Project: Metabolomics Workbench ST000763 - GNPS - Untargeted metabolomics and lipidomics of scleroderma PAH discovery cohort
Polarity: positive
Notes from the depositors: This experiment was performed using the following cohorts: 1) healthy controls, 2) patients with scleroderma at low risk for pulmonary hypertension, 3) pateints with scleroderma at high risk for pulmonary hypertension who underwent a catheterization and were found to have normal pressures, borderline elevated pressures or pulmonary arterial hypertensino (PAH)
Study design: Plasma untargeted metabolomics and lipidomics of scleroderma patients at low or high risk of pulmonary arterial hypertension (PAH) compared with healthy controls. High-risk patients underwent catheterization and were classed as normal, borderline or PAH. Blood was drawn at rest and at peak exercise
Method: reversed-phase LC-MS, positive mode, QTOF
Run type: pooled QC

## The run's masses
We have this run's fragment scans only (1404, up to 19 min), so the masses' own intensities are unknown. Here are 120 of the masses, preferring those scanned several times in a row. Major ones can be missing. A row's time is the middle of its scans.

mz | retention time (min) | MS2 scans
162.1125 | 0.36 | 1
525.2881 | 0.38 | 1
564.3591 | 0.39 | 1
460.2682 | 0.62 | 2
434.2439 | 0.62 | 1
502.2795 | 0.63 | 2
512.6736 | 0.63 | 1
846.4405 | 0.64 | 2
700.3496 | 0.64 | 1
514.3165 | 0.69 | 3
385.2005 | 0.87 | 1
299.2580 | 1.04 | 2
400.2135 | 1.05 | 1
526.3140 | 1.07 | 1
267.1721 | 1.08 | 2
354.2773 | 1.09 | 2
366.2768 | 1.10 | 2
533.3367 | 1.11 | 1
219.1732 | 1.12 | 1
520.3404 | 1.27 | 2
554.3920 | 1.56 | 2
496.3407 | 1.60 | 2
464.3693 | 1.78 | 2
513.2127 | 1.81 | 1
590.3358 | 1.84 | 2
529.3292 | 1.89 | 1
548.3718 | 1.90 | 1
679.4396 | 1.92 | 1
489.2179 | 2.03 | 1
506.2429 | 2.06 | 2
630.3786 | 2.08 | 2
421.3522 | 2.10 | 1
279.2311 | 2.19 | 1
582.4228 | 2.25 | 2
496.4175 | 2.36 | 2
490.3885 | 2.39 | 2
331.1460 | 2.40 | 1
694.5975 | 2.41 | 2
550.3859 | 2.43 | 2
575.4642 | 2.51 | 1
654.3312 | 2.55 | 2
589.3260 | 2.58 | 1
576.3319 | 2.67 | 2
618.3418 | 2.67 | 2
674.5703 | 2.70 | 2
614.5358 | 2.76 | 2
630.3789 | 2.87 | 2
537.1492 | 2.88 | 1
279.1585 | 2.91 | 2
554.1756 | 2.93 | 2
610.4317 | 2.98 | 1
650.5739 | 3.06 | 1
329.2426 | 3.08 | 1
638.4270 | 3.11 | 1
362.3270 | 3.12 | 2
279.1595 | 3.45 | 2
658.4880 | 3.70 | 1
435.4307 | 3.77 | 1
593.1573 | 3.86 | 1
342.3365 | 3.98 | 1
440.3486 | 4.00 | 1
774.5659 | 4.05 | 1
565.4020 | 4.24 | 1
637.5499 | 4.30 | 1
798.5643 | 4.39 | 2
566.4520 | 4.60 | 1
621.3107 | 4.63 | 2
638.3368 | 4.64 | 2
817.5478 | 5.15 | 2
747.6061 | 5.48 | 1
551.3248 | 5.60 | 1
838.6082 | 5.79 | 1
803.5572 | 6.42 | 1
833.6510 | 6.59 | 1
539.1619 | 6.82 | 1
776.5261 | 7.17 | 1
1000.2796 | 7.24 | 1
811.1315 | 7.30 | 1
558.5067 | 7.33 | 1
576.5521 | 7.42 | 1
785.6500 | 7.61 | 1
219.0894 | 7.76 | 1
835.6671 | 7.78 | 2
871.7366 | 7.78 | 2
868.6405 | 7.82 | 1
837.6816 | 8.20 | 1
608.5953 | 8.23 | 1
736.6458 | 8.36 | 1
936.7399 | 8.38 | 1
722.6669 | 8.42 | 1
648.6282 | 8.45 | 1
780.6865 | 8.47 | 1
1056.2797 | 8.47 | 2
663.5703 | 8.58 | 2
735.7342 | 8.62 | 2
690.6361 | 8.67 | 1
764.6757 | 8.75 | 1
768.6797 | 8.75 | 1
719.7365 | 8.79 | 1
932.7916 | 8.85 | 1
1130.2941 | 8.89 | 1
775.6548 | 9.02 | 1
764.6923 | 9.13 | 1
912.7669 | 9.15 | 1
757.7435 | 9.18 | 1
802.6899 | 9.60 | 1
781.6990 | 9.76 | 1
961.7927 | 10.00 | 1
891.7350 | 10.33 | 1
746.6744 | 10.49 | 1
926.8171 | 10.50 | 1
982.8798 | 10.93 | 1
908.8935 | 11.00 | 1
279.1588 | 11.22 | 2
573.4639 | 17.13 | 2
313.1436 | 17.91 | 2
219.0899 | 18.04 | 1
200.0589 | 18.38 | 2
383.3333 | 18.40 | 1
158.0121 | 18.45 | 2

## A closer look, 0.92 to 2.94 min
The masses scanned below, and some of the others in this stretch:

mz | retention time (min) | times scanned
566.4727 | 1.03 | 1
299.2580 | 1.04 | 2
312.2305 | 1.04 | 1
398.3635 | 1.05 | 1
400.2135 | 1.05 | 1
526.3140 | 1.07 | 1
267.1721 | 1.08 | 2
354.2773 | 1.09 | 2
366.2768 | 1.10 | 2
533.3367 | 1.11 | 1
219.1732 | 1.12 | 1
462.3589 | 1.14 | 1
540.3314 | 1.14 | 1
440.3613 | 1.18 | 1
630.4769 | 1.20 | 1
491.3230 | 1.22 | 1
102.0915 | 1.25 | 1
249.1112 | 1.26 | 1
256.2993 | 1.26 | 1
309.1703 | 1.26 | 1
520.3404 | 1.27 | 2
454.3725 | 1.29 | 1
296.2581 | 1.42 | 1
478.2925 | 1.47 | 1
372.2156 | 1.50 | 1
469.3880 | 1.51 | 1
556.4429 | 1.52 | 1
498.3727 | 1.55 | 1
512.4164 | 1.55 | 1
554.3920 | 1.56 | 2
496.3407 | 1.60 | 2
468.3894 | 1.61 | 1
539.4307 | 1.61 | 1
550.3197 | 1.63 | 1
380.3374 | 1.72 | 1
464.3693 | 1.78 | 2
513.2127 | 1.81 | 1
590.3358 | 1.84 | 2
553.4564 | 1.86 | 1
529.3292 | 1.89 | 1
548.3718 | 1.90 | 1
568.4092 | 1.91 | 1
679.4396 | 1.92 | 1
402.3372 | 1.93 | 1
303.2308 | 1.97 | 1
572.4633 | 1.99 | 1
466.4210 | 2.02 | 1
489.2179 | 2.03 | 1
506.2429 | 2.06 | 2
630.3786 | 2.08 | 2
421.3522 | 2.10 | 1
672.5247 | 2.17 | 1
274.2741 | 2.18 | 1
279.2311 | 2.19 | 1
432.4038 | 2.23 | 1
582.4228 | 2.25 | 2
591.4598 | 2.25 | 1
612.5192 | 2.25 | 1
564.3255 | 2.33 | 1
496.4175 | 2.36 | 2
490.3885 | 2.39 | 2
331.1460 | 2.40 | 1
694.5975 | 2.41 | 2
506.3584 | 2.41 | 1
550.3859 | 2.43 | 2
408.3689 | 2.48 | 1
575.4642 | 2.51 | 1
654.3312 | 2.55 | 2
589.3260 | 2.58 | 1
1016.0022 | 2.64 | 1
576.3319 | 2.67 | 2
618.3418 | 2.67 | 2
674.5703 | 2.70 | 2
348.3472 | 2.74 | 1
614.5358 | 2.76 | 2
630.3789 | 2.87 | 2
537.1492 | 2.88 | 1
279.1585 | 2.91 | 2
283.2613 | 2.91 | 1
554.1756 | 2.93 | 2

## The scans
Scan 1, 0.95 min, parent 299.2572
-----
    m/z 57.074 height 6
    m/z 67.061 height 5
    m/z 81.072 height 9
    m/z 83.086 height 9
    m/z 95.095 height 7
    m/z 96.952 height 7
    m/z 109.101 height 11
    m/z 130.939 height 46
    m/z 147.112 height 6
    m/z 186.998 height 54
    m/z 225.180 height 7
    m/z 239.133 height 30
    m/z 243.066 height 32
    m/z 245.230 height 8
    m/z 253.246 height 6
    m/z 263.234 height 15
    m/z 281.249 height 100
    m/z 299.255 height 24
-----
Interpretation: Composition C18H35O3+; not identified further. This scan alone may not settle the call.

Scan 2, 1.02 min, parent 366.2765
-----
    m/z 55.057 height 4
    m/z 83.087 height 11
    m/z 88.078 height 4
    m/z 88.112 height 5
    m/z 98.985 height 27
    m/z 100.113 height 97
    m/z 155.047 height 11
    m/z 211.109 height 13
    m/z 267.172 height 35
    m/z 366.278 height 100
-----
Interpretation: Best ion formula, uncertain: C18H41NO4P+. Confidence 0.69. Class: Organic phosphoric acids and derivatives.
Fragment ions: m/z 88.112 C5H14N+; m/z 98.985 H4O4P+; m/z 100.113 C6H14N+; m/z 155.047 C4H12O4P+; m/z 211.109 C8H20O4P+; m/z 267.172 C12H28O4P+ (C6H13N lost); m/z 366.278 precursor

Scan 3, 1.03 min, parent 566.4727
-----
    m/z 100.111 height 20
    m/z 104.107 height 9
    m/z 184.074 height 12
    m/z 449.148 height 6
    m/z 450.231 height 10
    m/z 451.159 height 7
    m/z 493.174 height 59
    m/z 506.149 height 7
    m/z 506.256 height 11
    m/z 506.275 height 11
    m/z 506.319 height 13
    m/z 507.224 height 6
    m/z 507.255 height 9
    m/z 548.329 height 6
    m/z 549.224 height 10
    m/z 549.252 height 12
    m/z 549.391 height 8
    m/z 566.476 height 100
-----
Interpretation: Small ions: 104.107 C5H14NO+, 100.111 C6H14N+. Often a marker: 104.107 (choline); isomers are possible.

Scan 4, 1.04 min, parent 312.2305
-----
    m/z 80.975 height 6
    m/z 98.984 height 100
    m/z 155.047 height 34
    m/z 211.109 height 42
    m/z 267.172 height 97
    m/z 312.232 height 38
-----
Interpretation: Ion C14H35NO4P+, likely [M+NH4]+ of C14H31O4P; structure open. Confidence 0.71. Class: Organic phosphoric acids and derivatives.
Fragment ions: m/z 98.984 H4O4P+; m/z 155.047 C4H12O4P+; m/z 211.109 C8H20O4P+; m/z 267.172 C12H28O4P+ (C2H7N lost); m/z 312.232 precursor
Candidates for C14H31O4P [M+NH4]+, with the chance of each: dibutyl hexyl phosphate, CCCCCCOP(=O)(OCCCC)OCCCC: 0.11; butyl ethyl octyl phosphate, CCCCCCCCOP(=O)(OCC)OCCCC: 0.04; not listed: 0.85

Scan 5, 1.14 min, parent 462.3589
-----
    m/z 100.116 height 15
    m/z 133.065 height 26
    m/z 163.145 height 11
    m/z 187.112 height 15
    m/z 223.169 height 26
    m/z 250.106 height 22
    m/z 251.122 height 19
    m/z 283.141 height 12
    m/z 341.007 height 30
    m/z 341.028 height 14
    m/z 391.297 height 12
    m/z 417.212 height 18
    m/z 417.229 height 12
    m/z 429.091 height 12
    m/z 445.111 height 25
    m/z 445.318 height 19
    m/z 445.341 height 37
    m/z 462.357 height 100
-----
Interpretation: Best ion formula, uncertain: C28H48NO4+. This scan alone may not settle the call.

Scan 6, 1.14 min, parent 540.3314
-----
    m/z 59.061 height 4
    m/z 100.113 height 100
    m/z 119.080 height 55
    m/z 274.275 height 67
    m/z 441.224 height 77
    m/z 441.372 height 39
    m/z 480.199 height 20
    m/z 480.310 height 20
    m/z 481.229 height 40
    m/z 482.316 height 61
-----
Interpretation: Mass differences fit C2H4O2 to 480.310. Small ions: 100.113 C6H14N+.

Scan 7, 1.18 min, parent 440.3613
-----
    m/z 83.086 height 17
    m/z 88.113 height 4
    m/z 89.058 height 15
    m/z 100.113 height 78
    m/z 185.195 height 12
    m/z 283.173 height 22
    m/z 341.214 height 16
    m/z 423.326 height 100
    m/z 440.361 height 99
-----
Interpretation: Candidate ion formulas, none certain: C28H46N3O+, score 0.08. Small ions: 100.113 C6H14N+, 83.086 C6H11+.

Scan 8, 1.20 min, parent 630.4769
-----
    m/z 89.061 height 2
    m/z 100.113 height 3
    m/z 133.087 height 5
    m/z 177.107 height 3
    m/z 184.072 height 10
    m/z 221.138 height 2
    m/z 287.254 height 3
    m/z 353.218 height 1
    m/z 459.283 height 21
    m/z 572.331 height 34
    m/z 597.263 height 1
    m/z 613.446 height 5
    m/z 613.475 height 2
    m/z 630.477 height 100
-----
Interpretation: Composition C31H68NO11+; not identified further. This scan alone may not settle the call.

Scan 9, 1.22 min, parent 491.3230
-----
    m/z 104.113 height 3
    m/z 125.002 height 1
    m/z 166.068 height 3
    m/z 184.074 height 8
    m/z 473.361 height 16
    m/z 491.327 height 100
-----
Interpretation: Best ion formula, uncertain: C24H48N2O6P+. This scan alone may not settle the call.

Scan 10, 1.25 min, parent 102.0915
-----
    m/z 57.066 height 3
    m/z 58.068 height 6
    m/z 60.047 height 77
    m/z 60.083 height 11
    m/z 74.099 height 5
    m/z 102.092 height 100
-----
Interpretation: Best ion formula, uncertain: C5H12NO+.

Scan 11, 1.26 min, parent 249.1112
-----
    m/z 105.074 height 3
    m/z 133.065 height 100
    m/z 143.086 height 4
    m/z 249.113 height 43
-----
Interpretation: Best ion formula, uncertain: C14H17O4+. This scan alone may not settle the call. Confidence 0.82.
Fragment ions: m/z 133.065 C9H9O+; m/z 249.113 precursor

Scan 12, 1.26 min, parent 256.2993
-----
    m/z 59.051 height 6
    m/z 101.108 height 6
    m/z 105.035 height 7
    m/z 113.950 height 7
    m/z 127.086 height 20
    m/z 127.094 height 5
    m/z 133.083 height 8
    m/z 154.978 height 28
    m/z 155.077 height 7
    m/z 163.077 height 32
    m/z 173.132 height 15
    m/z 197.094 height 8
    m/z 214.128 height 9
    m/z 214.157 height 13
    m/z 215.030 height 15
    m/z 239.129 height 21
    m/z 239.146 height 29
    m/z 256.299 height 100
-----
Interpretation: Composition C17H38N+; not identified further. This scan alone may not settle the call. Much of the strong signal is not assigned to this ion.

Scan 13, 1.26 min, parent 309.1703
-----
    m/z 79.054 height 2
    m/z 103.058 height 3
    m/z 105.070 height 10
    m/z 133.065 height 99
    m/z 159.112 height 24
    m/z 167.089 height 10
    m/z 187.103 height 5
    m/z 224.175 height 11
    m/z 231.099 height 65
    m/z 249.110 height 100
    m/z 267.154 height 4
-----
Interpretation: Best ion formula, uncertain: C17H25O5+. This scan alone may not settle the call.

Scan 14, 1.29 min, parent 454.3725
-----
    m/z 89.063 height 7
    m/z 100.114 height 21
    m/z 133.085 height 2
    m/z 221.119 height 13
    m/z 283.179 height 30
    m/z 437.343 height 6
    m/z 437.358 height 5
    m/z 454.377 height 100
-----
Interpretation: Best ion formula, uncertain: C23H52NO7+. This scan alone may not settle the call.

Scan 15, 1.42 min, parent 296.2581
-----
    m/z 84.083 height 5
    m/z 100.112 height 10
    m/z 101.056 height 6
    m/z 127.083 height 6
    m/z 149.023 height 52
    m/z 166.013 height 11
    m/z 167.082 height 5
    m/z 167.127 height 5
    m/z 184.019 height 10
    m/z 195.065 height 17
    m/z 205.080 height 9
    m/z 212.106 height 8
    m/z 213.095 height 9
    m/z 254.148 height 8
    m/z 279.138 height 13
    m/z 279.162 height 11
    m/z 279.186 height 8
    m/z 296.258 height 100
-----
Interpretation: Best ion formula, uncertain: C18H34NO2+.

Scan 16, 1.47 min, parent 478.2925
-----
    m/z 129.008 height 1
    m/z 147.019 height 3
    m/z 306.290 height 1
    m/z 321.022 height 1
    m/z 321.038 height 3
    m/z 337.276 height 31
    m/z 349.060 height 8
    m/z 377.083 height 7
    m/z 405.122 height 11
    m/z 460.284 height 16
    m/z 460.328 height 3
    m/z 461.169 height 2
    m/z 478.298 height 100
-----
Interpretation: Fragments are those of a lysophosphatidylethanolamine. Mass fits LPE 18:2, C23H44NO7P, as [M+H]+. The chain is known only by its carbons and double bonds.
Fragment ions: m/z 337.276 C21H37O3+; m/z 460.284 C23H43NO6P+ (H2O lost); m/z 478.298 precursor

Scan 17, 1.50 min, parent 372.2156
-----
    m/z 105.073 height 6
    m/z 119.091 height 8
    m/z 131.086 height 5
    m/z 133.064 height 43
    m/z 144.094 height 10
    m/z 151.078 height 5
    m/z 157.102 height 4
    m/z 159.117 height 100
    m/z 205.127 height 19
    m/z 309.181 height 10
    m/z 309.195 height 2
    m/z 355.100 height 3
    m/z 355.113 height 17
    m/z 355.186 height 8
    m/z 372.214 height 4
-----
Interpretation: Best ion formula, uncertain: C22H30NO4+. This scan alone may not settle the call. Confidence 0.68.
Fragment ions: m/z 131.086 C10H11+; m/z 144.094 C11H12+•; m/z 159.117 C12H15+; m/z 372.214 precursor

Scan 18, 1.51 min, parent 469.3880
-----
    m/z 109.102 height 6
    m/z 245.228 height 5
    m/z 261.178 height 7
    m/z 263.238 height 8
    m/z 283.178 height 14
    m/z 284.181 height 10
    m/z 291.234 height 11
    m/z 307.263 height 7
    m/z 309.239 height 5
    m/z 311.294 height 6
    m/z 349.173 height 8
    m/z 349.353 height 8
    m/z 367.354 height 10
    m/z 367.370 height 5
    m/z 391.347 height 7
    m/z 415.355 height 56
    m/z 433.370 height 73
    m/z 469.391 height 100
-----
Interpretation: Composition C28H53O5+; not identified further. This scan alone may not settle the call.

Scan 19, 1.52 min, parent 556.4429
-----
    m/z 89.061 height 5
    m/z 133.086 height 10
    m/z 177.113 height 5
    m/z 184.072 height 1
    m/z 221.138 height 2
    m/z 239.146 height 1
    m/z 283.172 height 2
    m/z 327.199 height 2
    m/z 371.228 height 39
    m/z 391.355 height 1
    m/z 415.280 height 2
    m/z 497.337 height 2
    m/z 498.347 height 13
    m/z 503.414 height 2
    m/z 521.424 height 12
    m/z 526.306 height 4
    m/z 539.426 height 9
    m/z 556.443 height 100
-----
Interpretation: [M+NH4]+ of C28H58O9; a weak lead is Octaethylene glycol monododecyl ether, CCCCCCCCCCCCOCCOCCOCCOCCOCCOCCOCCOCCO or something close to it. Confidence 0.51. Class: Organooxygen compounds. This scan alone may not settle the call.
Fragment ions: m/z 133.086 C6H13O3+; m/z 177.113 C8H17O4+; m/z 221.138 C10H21O5+; m/z 371.228 C16H35O9+; m/z 556.443 precursor

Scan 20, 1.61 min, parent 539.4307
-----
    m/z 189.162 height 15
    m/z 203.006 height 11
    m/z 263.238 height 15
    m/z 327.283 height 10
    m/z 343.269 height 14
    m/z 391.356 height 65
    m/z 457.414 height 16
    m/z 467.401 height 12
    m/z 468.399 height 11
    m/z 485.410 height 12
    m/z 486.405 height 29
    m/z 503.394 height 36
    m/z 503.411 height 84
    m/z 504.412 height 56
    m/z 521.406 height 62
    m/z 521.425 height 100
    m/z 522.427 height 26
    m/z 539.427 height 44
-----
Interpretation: Best ion formula, uncertain: C32H59O6+.

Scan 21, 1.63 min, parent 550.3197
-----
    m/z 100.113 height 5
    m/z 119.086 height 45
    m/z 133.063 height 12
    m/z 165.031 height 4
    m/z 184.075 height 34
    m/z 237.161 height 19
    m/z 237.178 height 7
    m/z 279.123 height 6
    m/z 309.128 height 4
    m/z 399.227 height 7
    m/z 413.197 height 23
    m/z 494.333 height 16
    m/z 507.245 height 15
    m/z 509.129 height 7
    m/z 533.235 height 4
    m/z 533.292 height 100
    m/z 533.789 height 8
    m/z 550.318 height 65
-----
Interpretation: Mass differences fit NH3 to 533.292. Small ions: 119.086 C9H11+, 100.113 C6H14N+.

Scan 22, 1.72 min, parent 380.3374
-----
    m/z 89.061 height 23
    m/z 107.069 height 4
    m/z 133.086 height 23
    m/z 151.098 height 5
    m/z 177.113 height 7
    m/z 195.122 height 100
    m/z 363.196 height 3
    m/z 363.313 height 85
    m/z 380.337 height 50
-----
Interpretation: Composition C20H46NO5+; not identified further. Another ion of the same compound would help confirm this. Confidence 0.97.
Fragment ions: m/z 195.122 C8H19O5+; m/z 380.337 precursor

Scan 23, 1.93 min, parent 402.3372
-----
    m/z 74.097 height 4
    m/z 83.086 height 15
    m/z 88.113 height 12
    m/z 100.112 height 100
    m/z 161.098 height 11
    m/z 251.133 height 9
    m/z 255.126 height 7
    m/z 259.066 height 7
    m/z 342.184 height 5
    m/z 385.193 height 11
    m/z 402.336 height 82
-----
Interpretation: Best ion formula, uncertain: C26H44NO2+. Confidence 0.72.
Fragment ions: m/z 83.086 C6H11+; m/z 100.112 C6H14N+; m/z 402.336 precursor
Candidates for C26H43NO2 [M+H]+, with the chance of each: CC1CCCCN1C(=O)C1CCC2C3CCC4CC(C)(O)CCC4C3CCC12C: 0.16; CC1(O)CCC2C(CCC3C2CCC2(C)C(C(=O)N4CCCCCC4)CCC32)C1: 0.08; CC1(O)CCC2C(CCC3C2CCC2(C)C(C(=O)NC4CCCCC4)CCC32)C1: 0.07; 2-(1-adamantyl)propan-2-yl N,N-dicyclohexylcarbamate, CC(C)(OC(=O)N(C1CCCCC1)C1CCCCC1)C12CC3CC(CC(C3)C1)C2: 0.04; not listed: 0.65

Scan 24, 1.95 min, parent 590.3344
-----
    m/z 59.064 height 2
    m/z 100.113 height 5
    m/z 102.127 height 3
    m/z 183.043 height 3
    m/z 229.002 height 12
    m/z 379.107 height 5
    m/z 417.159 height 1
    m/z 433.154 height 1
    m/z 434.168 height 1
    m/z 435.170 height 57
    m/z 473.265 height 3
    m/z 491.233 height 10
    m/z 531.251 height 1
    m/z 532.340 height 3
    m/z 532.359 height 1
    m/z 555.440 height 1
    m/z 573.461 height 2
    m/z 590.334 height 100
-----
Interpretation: Small ions: 102.127 C6H16N+, 100.113 C6H14N+.

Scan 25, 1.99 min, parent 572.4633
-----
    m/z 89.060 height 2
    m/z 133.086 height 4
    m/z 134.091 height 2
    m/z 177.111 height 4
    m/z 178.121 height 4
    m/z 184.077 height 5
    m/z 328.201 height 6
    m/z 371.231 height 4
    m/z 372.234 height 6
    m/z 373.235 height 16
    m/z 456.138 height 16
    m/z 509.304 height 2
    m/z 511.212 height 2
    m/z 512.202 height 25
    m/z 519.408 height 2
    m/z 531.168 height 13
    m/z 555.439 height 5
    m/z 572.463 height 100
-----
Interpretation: Mass differences fit NH3 to 555.439. Small ions: 133.086 C6H13O3+, 89.060 C4H9O2+. Often a marker: 133.086 (polyethylene glycol unit); isomers are possible.

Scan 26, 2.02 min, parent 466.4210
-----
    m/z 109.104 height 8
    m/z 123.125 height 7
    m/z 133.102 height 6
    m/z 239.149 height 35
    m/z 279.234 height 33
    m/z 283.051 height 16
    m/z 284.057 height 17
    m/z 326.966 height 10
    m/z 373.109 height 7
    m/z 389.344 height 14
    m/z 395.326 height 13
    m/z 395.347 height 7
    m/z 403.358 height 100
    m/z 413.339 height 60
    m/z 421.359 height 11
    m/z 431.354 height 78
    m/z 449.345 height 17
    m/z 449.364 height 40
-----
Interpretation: Small ions: 133.102 C10H13+.

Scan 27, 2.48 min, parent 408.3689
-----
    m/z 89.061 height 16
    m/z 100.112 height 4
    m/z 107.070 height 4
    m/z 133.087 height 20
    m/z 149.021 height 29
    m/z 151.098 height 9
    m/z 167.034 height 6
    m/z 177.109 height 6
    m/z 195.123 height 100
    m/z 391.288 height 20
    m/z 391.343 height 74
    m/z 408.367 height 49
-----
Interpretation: Ion C22H50NO5+, likely [M+NH4]+ of C22H46O5; structure open. Confidence 0.96. Class: Organooxygen compounds.
Fragment ions: m/z 151.098 C6H15O4+; m/z 195.123 C8H19O5+; m/z 391.343 C22H47O5+ (NH3 lost); m/z 408.367 precursor
Candidates for C22H46O5 [M+NH4]+, with the chance of each: 2-[2-[2-(2-tetradecoxyethoxy)ethoxy]ethoxy]ethanol, CCCCCCCCCCCCCCOCCOCCOCCOCCO: 0.50; not listed: 0.50

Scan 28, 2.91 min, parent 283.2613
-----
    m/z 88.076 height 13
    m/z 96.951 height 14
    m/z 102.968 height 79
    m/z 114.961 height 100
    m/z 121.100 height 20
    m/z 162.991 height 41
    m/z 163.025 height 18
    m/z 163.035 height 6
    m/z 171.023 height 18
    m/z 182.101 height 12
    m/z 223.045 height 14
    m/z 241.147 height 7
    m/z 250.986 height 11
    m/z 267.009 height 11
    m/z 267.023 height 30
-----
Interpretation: Best ion formula, uncertain: C18H35O2+. Possibly formed in the source.

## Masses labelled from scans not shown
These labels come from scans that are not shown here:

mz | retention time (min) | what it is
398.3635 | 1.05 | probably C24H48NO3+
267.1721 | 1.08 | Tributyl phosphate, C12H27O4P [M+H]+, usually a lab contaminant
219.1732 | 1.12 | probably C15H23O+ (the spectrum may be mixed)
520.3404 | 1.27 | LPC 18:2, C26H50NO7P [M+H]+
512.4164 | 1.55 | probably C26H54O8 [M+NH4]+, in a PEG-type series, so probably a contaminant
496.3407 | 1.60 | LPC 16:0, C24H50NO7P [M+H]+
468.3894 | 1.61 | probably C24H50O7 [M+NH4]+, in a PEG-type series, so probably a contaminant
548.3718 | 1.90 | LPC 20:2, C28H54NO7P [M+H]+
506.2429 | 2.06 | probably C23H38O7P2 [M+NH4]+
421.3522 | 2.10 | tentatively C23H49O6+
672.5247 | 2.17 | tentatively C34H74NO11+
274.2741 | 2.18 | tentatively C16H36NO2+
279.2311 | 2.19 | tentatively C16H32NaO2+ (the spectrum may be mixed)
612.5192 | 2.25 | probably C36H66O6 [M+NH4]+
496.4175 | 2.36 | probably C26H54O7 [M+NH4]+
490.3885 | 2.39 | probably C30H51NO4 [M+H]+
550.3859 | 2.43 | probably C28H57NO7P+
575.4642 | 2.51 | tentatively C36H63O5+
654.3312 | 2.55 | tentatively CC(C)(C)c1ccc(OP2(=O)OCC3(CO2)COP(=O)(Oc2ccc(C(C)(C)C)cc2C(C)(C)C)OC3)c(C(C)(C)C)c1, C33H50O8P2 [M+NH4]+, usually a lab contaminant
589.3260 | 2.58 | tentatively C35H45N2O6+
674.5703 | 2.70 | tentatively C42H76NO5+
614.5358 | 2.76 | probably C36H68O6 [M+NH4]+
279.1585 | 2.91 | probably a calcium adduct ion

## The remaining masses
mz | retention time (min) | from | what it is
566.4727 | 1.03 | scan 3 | unlabelled
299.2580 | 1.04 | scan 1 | probably C18H35O3+
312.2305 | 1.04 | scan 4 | probably C14H31O4P [M+NH4]+
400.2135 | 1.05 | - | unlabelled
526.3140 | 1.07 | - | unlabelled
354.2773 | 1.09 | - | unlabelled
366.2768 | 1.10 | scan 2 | tentatively C18H41NO4P+
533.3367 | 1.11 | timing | probably [2M+H]+ of the molecule that gives 267.1721 (Tributyl phosphate), usually a lab contaminant
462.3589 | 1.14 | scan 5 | tentatively C28H48NO4+
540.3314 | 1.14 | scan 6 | unlabelled
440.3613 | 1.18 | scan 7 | unlabelled
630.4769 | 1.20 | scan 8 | probably C31H68NO11+
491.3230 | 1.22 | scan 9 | tentatively C24H48N2O6P+
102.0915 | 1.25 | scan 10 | tentatively C5H12NO+
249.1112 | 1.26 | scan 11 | tentatively C14H17O4+
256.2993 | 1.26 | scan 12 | probably C17H38N+ (the spectrum may be mixed)
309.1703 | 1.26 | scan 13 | tentatively C17H25O5+
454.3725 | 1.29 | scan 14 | tentatively C23H52NO7+
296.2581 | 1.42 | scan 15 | tentatively C18H34NO2+
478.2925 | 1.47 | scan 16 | LPE 18:2, C23H44NO7P [M+H]+
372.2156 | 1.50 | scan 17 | tentatively C22H30NO4+
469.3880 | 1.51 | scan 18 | probably C28H53O5+
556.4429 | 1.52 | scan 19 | tentatively Octaethylene glycol monododecyl ether or an isomer, C28H58O9 [M+NH4]+, usually a lab contaminant
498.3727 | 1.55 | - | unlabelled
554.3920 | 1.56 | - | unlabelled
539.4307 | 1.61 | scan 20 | tentatively C32H59O6+
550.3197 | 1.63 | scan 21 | unlabelled
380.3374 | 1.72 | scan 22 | probably C20H46NO5+, in a PEG-type series, so probably a contaminant
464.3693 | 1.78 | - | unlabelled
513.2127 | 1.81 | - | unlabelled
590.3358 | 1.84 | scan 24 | unlabelled
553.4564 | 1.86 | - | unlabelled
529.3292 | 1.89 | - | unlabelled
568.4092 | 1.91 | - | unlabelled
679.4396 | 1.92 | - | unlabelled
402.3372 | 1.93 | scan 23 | tentatively C26H44NO2+
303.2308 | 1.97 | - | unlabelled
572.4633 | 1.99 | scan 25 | unlabelled
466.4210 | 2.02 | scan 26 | unlabelled
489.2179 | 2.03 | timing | probably [M+H]+ of the molecule that gives 506.2429 (C23H38O7P2)
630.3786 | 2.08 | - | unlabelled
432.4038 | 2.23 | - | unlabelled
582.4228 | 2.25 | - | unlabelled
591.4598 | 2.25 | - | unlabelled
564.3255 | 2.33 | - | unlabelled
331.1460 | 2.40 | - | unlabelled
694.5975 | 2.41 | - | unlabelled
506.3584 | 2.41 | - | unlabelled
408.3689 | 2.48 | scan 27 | probably C22H46O5 [M+NH4]+
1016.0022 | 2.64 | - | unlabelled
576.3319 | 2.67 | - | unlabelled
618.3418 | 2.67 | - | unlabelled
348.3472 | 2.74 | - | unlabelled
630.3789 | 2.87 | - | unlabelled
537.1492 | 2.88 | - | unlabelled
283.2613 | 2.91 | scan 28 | tentatively C18H35O2+
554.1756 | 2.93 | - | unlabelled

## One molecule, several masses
- At 1.08 min, 2 masses probably come from one molecule, Tributyl phosphate (C12H27O4P), usually a lab contaminant: 267.1721 [M+H]+ and 533.3367 [2M+H]+.
- At 2.06 min, 2 masses probably come from one molecule, C23H38O7P2: 506.2429 [M+NH4]+ and 489.2179 [M+H]+.